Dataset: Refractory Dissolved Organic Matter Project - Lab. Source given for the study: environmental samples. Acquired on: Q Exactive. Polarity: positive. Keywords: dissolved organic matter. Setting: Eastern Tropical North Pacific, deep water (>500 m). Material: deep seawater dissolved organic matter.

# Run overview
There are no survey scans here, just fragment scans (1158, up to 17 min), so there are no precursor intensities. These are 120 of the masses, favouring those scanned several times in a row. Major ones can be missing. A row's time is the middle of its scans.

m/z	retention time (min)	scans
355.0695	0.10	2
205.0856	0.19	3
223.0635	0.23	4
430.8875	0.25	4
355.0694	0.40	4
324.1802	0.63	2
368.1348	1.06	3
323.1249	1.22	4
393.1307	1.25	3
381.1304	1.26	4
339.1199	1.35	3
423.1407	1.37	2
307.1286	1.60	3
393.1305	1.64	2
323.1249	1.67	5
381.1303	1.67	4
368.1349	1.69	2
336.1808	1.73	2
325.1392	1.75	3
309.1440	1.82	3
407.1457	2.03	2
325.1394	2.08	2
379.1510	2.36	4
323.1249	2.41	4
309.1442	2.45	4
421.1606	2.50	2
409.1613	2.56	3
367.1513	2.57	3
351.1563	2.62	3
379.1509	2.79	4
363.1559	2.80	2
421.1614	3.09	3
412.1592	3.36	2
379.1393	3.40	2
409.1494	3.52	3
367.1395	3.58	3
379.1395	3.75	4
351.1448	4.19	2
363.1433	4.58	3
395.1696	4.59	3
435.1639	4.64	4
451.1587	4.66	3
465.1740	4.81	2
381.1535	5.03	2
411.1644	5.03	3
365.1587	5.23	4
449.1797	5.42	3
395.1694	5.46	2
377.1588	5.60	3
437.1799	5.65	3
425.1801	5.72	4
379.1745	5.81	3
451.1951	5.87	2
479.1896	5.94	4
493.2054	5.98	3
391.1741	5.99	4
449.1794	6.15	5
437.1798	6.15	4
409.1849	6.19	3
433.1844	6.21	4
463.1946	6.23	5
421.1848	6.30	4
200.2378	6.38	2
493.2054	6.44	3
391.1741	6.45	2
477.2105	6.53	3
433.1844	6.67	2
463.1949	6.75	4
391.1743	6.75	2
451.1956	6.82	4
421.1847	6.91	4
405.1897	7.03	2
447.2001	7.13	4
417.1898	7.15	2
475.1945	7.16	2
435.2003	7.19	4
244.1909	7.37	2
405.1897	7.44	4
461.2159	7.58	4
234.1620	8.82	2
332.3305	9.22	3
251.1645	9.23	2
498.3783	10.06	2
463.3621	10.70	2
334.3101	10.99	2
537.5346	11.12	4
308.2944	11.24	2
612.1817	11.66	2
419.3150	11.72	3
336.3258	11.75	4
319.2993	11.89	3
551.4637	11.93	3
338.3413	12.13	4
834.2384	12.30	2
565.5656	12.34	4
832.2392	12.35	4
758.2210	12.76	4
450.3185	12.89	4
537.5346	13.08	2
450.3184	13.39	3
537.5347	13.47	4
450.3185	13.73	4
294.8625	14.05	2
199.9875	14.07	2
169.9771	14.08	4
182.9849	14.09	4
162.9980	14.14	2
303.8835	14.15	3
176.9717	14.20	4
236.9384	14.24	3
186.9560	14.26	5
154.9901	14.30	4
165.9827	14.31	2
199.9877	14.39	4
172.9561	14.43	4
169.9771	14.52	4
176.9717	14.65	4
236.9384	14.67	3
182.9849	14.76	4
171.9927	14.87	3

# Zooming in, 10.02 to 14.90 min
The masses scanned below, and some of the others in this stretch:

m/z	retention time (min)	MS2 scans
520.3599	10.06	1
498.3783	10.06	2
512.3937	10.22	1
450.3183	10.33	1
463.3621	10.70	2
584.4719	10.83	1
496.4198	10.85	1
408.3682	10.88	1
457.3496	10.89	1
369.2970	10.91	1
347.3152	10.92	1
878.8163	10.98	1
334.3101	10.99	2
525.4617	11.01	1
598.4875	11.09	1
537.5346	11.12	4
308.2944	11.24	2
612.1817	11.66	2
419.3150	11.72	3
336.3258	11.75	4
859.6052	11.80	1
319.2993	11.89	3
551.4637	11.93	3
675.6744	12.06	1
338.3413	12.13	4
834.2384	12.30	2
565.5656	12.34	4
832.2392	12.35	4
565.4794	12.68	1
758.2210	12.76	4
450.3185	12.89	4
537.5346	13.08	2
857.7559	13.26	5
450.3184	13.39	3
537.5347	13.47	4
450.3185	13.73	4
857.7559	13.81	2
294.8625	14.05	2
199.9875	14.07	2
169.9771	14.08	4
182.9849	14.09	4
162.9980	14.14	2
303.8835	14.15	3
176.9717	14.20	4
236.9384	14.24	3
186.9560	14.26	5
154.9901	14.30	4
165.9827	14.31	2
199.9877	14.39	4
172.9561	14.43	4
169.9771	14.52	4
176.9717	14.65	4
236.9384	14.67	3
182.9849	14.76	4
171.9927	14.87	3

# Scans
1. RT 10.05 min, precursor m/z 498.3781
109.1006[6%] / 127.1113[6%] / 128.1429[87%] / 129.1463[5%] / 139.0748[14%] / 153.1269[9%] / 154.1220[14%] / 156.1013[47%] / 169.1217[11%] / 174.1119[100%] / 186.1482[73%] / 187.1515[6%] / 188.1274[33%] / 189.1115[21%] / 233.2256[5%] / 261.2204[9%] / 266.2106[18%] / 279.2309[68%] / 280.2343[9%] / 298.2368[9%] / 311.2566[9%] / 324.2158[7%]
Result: Ion C28H52NO6+, likely [M+H]+ of C28H51NO6; structure open.
Assigned peaks: 109.1006: C8H13+ | 127.1113: C8H15O+ | 128.1429: C8H18N+ | 139.0748: C8H11O2+ | 153.1269: C10H17O+ | 154.1220: C9H16NO+ | 156.1013: C8H14NO2+ | 169.1217: C10H17O2+ | 174.1119: C8H16NO3+ | 186.1482: C10H20NO2+ | 188.1274: C9H18NO3+ | 189.1115: C9H17O4+ | 233.2256: C17H29+ | 261.2204: C18H29O+ | 266.2106: C16H28NO2+ | 279.2309: C18H31O2+ | 298.2368: C17H32NO3+ | 311.2566: C19H35O3+ | 324.2158: C18H30NO4+

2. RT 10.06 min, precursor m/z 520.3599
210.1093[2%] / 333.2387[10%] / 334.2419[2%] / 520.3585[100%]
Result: Elutes with scan 1, and together they fit one molecule, C28H51NO6, as [M+H]+ there and [M+Na]+ here. That would make the ion C28H51NNaO6+.
Assigned peaks: 210.1093: C9H17NNaO3+ | 333.2387: C19H34NaO3+ | 520.3585: precursor

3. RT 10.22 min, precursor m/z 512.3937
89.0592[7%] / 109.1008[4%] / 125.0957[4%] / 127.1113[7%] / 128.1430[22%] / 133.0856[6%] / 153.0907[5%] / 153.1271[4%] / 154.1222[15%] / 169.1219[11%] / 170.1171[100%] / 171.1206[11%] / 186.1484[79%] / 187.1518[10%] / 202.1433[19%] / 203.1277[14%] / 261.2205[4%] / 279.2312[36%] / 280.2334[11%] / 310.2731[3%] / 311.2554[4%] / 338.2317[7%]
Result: Ion C29H54NO6+, likely [M+H]+ of C29H53NO6; structure open.
Assigned peaks: 109.1008: C8H13+ | 127.1113: C8H15O+ | 128.1430: C8H18N+ | 153.0907: C9H13O2+ | 154.1222: C9H16NO+ | 169.1219: C10H17O2+ | 170.1171: C9H16NO2+ | 186.1484: C10H20NO2+ | 202.1433: C10H20NO3+ | 203.1277: C10H19O4+ | 279.2312: C18H31O2+ | 338.2317: C19H32NO4+

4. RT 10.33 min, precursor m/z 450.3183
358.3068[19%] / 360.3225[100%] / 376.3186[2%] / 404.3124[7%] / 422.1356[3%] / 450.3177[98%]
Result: Tentative composition C24H45NNaO5+. Another ion of the same compound would help confirm this.
Assigned peaks: 358.3068: C22H41NNaO+ (C2H4O4 lost) | 360.3225: C22H43NNaO+ (C2H2O4 lost) | 404.3124: C23H43NNaO3+ (CH2O2 lost) | 450.3177: precursor

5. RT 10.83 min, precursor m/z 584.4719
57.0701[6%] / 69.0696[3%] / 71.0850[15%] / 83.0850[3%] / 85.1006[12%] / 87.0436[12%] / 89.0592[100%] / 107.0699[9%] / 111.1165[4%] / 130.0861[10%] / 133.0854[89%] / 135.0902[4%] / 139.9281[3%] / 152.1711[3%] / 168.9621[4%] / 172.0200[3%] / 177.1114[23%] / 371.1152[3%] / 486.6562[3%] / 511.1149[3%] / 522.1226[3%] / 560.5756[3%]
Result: [M+NH4]+ of C30H62O9; a weak lead is CCCCCCCCCCCCCCOCCOCCOCCOCCOCCOCCOCCOCCO or something close to it.
Assigned peaks: 57.0701: C4H9+ | 71.0850: C5H11+ | 85.1006: C6H13+ | 87.0436: C4H7O2+ | 89.0592: C4H9O2+ | 107.0699: C4H11O3+ | 133.0854: C6H13O3+ | 177.1114: C8H17O4+

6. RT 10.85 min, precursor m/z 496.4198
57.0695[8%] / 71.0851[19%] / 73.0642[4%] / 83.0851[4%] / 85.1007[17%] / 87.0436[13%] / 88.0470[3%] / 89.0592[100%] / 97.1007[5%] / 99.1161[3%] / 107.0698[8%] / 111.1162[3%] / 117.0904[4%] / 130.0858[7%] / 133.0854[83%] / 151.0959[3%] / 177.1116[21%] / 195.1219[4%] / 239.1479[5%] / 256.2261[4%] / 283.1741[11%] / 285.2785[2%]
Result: [M+NH4]+ of C26H54O7; a weak lead is 3,6,9,12,15,18-Hexaoxadotriacontan-1-ol, CCCCCCCCCCCCCCOCCOCCOCCOCCOCCOCCO or something close to it.
Assigned peaks: 57.0695: C4H9+ | 71.0851: C5H11+ | 85.1007: C6H13+ | 87.0436: C4H7O2+ | 97.1007: C7H13+ | 107.0698: C4H11O3+ | 195.1219: C8H19O5+ | 239.1479: C10H23O6+ | 256.2261: C15H30NO2+ | 283.1741: C12H27O7+

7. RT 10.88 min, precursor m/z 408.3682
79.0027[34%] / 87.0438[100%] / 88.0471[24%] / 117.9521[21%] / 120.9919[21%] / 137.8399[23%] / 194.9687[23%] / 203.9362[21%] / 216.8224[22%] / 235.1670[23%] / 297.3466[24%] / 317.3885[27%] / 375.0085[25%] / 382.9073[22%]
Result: Composition C22H50NO5+; not identified further. This scan alone may not settle the call.

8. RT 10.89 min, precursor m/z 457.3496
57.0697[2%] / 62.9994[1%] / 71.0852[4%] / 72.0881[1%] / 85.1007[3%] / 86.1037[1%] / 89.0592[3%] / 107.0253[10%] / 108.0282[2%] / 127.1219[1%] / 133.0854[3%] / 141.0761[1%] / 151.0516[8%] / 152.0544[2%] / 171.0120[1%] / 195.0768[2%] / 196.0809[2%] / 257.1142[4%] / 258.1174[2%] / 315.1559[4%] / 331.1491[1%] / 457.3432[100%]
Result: By mass alone: 141.0761 C5H9N4O+, 133.0854 C6H13O3+, 127.1219 C7H15N2+, 89.0592 C4H9O2+, 85.1007 C6H13+, 71.0852 C5H11+, 57.0697 C4H9+. Often a marker: 133.0854 (polyethylene glycol unit), 89.0592 (polyethylene glycol unit); isomers are possible.

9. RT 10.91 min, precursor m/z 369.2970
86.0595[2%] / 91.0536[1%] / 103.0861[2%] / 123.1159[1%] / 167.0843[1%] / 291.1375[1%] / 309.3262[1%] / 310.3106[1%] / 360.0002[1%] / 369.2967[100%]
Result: Tentative composition C20H42NaO4+. Another ion of the same compound would help confirm this.

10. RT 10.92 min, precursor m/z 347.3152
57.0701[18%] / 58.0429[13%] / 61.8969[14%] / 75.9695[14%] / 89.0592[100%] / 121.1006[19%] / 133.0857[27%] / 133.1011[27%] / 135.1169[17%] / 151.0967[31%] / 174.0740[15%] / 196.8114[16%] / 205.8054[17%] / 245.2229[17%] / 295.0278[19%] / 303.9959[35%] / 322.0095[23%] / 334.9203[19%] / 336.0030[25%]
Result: [M+H]+ of C20H42O4; a weak lead is 2-[2-(2-tetradecoxyethoxy)ethoxy]ethanol, CCCCCCCCCCCCCCOCCOCCOCCO or something close to it.
Chance of each structure for C20H42O4 [M+H]+: 2-[2-(2-tetradecoxyethoxy)ethoxy]ethanol, CCCCCCCCCCCCCCOCCOCCOCCO: 0.40 | 1-[2-[2-(2-hexoxyethoxy)ethoxy]ethoxy]octane, CCCCCCCCOCCOCCOCCOCCCCCC: 0.18 | 1-[2-[2-(2-heptoxyethoxy)ethoxy]ethoxy]heptane, CCCCCCCOCCOCCOCCOCCCCCCC: 0.07 | 1-[2-[2-(2-butoxyethoxy)ethoxy]ethoxy]decane, CCCCCCCCCCOCCOCCOCCOCCCC: 0.04 | something else: 0.31
Assigned peaks: 57.0701: C4H9+ | 121.1006: C9H13+ | 133.1011: C10H13+ | 135.1169: C10H15+ | 151.0967: C6H15O4+

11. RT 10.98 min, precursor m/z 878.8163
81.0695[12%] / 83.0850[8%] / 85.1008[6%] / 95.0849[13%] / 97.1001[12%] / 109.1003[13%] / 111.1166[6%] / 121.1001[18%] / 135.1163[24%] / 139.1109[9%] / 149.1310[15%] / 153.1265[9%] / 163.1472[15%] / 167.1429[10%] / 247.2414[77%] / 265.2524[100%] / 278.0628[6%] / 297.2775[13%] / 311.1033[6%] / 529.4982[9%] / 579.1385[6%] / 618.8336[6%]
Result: Tentative composition C55H108NO6+.
Assigned peaks: 81.0695: C6H9+ | 83.0850: C6H11+ | 85.1008: C6H13+ | 95.0849: C7H11+ | 97.1001: C7H13+ | 109.1003: C8H13+ | 111.1166: C8H15+ | 121.1001: C9H13+ | 135.1163: C10H15+ | 139.1109: C9H15O+ | 149.1310: C11H17+ | 153.1265: C10H17O+ | 163.1472: C12H19+ | 167.1429: C11H19O+ | 247.2414: C18H31+ | 265.2524: C18H33O+ | 297.2775: C19H37O2+

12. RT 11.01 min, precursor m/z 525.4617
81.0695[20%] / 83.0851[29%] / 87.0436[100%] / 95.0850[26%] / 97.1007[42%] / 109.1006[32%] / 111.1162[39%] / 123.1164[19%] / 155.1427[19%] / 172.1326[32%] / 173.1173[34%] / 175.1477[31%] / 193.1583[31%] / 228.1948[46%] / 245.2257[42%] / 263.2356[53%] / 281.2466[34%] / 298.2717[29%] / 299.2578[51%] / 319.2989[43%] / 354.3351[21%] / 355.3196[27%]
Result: Possibly a dimer of the ion at 263.2356. Tentative formulas, best first: C31H61N2O4+ 0.81. Top candidate: [M+H]+ of C31H60N2O4. Under C31H61N2O4+: assigned product ions: 355.3196 C22H43O3+, 354.3351 C22H44NO2+, 319.2989 C22H39O+, 299.2578 C18H35O3+, 298.2717 C18H36NO2+, 281.2466 C18H33O2+, 263.2356 C18H31O+, 245.2257 C18H29+, 228.1948 C13H26NO2+, 193.1583 C13H21O+, 175.1477 C13H19+, 173.1173 C9H17O3+, 172.1326 C9H18NO2+, 155.1427 C10H19O+, 123.1164 C9H15+, 111.1162 C8H15+, 109.1006 C8H13+, 97.1007 C7H13+, 95.0850 C7H11+, 87.0436 C4H7O2+, 83.0851 C6H11+, 81.0695 C6H9+.

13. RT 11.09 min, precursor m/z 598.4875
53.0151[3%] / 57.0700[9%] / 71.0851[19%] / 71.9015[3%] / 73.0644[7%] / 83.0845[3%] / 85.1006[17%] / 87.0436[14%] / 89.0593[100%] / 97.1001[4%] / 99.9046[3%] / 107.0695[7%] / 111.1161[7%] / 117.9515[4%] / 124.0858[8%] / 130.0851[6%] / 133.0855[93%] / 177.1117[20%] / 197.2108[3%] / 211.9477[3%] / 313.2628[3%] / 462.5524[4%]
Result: [M+NH4]+ of C31H64O9; a weak lead is CCCCCCCCCCCCCCCOCCOCCOCCOCCOCCOCCOCCOCCO or something close to it.
Assigned peaks: 57.0700: C4H9+ | 71.0851: C5H11+ | 73.0644: C4H9O+ | 85.1006: C6H13+ | 87.0436: C4H7O2+ | 107.0695: C4H11O3+ | 111.1161: C8H15+

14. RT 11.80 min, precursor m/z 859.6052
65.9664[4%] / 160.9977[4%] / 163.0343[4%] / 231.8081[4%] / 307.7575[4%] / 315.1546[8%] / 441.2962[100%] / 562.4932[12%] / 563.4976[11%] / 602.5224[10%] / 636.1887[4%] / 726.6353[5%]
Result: Tentative composition C52H84NaO8+.
Assigned peaks: 315.1546: C17H24NaO4+ | 441.2962: C26H42NaO4+ | 563.4976: C34H68NaO4+

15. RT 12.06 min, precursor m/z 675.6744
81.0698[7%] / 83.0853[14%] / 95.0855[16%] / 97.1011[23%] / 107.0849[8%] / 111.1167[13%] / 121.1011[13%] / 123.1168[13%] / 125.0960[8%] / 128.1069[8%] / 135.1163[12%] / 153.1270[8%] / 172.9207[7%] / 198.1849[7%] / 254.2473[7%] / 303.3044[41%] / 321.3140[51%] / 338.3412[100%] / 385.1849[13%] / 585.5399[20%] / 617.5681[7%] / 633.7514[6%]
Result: Tentative composition C44H87N2O2+.
Assigned peaks: 81.0698: C6H9+ | 83.0853: C6H11+ | 95.0855: C7H11+ | 97.1011: C7H13+ | 107.0849: C8H11+ | 111.1167: C8H15+ | 121.1011: C9H13+ | 123.1168: C9H15+ | 125.0960: C8H13O+ | 128.1069: C7H14NO+ | 135.1163: C10H15+ | 153.1270: C10H17O+ | 198.1849: C12H24NO+ | 254.2473: C16H32NO+ | 303.3044: C22H39+ | 321.3140: C22H41O+ | 338.3412: C22H44NO+

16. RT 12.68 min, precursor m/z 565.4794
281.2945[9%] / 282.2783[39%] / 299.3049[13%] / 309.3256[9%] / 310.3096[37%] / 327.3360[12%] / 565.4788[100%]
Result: Not annotated.

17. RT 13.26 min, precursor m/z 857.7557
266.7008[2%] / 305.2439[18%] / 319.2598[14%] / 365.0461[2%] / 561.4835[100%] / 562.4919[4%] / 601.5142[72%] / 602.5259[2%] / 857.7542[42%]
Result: Tentative composition C55H101O6+.
Assigned peaks: 561.4835: C36H65O4+ | 601.5142: C39H69O4+ | 857.7542: precursor

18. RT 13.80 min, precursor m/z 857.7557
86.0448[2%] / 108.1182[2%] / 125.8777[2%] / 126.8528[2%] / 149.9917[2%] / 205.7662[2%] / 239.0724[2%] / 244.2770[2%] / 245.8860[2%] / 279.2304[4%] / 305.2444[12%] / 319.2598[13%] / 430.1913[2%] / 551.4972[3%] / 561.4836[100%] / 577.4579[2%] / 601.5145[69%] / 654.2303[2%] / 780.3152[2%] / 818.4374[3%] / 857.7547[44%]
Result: Tentative composition C55H101O6+.
Assigned peaks: 279.2304: C18H31O2+ | 561.4836: C36H65O4+ | 601.5145: C39H69O4+ | 857.7547: precursor

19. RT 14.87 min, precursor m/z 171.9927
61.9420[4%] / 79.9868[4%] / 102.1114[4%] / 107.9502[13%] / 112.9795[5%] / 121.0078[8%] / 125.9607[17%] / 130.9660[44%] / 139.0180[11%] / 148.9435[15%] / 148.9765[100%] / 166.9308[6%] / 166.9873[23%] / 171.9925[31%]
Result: Likely inorganic or metal-containing ion.

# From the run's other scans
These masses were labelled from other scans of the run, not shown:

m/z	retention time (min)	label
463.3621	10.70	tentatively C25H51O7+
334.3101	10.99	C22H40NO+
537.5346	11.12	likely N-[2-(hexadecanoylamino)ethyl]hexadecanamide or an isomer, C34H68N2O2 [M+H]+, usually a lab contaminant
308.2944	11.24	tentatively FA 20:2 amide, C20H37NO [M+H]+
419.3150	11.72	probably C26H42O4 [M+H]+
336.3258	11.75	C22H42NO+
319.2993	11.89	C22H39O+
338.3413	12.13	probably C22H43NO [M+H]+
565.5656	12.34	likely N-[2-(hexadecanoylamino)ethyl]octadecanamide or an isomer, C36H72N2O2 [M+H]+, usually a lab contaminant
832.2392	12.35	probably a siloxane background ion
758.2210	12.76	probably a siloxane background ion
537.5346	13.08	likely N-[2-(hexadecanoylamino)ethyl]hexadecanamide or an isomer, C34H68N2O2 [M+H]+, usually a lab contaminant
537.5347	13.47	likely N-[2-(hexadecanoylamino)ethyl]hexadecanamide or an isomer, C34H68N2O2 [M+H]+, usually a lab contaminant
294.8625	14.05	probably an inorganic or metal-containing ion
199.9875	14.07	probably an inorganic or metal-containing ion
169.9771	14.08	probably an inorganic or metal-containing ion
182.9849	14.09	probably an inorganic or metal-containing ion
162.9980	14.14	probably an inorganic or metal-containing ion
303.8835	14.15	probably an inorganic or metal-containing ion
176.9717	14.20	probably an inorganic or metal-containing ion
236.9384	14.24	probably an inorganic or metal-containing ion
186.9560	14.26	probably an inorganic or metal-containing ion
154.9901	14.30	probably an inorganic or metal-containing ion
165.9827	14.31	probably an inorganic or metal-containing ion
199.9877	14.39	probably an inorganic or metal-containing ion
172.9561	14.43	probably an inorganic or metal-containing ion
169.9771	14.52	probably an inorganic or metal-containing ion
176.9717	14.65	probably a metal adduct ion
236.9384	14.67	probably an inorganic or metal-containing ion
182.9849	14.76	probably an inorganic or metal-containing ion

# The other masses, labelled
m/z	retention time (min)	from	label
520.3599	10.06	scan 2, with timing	probably [M+Na]+ of the molecule that gives 498.3783 (C28H51NO6)
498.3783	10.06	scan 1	probably C28H51NO6 [M+H]+
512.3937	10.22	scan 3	probably C29H53NO6 [M+H]+
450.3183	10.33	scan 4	tentatively C24H45NNaO5+
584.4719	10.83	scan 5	tentatively CCCCCCCCCCCCCCOCCOCCOCCOCCOCCOCCOCCOCCO or an isomer, C30H62O9 [M+NH4]+, usually a lab contaminant
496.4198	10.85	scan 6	tentatively 3,6,9,12,15,18-Hexaoxadotriacontan-1-ol or an isomer, C26H54O7 [M+NH4]+, usually a lab contaminant
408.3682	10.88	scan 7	probably C22H50NO5+
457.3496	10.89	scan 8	unknown
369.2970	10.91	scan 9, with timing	probably [M+Na]+ of the molecule that gives 347.3152 (tentatively 2-[2-(2-tetradecoxyethoxy)ethoxy]ethanol or an isomer), usually a lab contaminant
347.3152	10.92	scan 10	tentatively 2-[2-(2-tetradecoxyethoxy)ethoxy]ethanol or an isomer, C20H42O4 [M+H]+, usually a lab contaminant
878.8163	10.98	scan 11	tentatively C55H108NO6+
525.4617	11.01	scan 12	unknown
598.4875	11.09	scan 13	tentatively CCCCCCCCCCCCCCCOCCOCCOCCOCCOCCOCCOCCOCCO or an isomer, C31H64O9 [M+NH4]+, usually a lab contaminant
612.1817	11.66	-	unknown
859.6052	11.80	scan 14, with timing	probably [2M+Na]+ of the molecule that gives 419.3150 (C26H42O4)
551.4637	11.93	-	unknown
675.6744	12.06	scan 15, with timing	probably [2M+H]+ of the molecule that gives 338.3413 (C22H43NO)
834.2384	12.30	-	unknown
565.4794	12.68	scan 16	unknown
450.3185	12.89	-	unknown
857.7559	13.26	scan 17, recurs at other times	tentatively C55H101O6+ (perhaps background, or a peak's tail)
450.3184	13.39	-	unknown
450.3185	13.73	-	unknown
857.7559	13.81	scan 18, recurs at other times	tentatively C55H101O6+ (perhaps background, or a peak's tail)
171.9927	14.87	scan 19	probably an inorganic or metal-containing ion

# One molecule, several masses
- At 10.06 min, 2 masses probably come from one molecule, C28H51NO6: 498.3783 [M+H]+ and 520.3599 [M+Na]+.
- At 10.92 min, 2 masses probably come from one molecule, tentatively 2-[2-(2-tetradecoxyethoxy)ethoxy]ethanol or an isomer (C20H42O4), usually a lab contaminant: 347.3152 [M+H]+ and 369.2970 [M+Na]+.
- At 11.72 min, 2 masses probably come from one molecule, C26H42O4: 419.3150 [M+H]+ and 859.6052 [2M+Na]+.
- At 12.13 min, 2 masses probably come from one molecule, C22H43NO: 338.3413 [M+H]+ and 675.6744 [2M+H]+.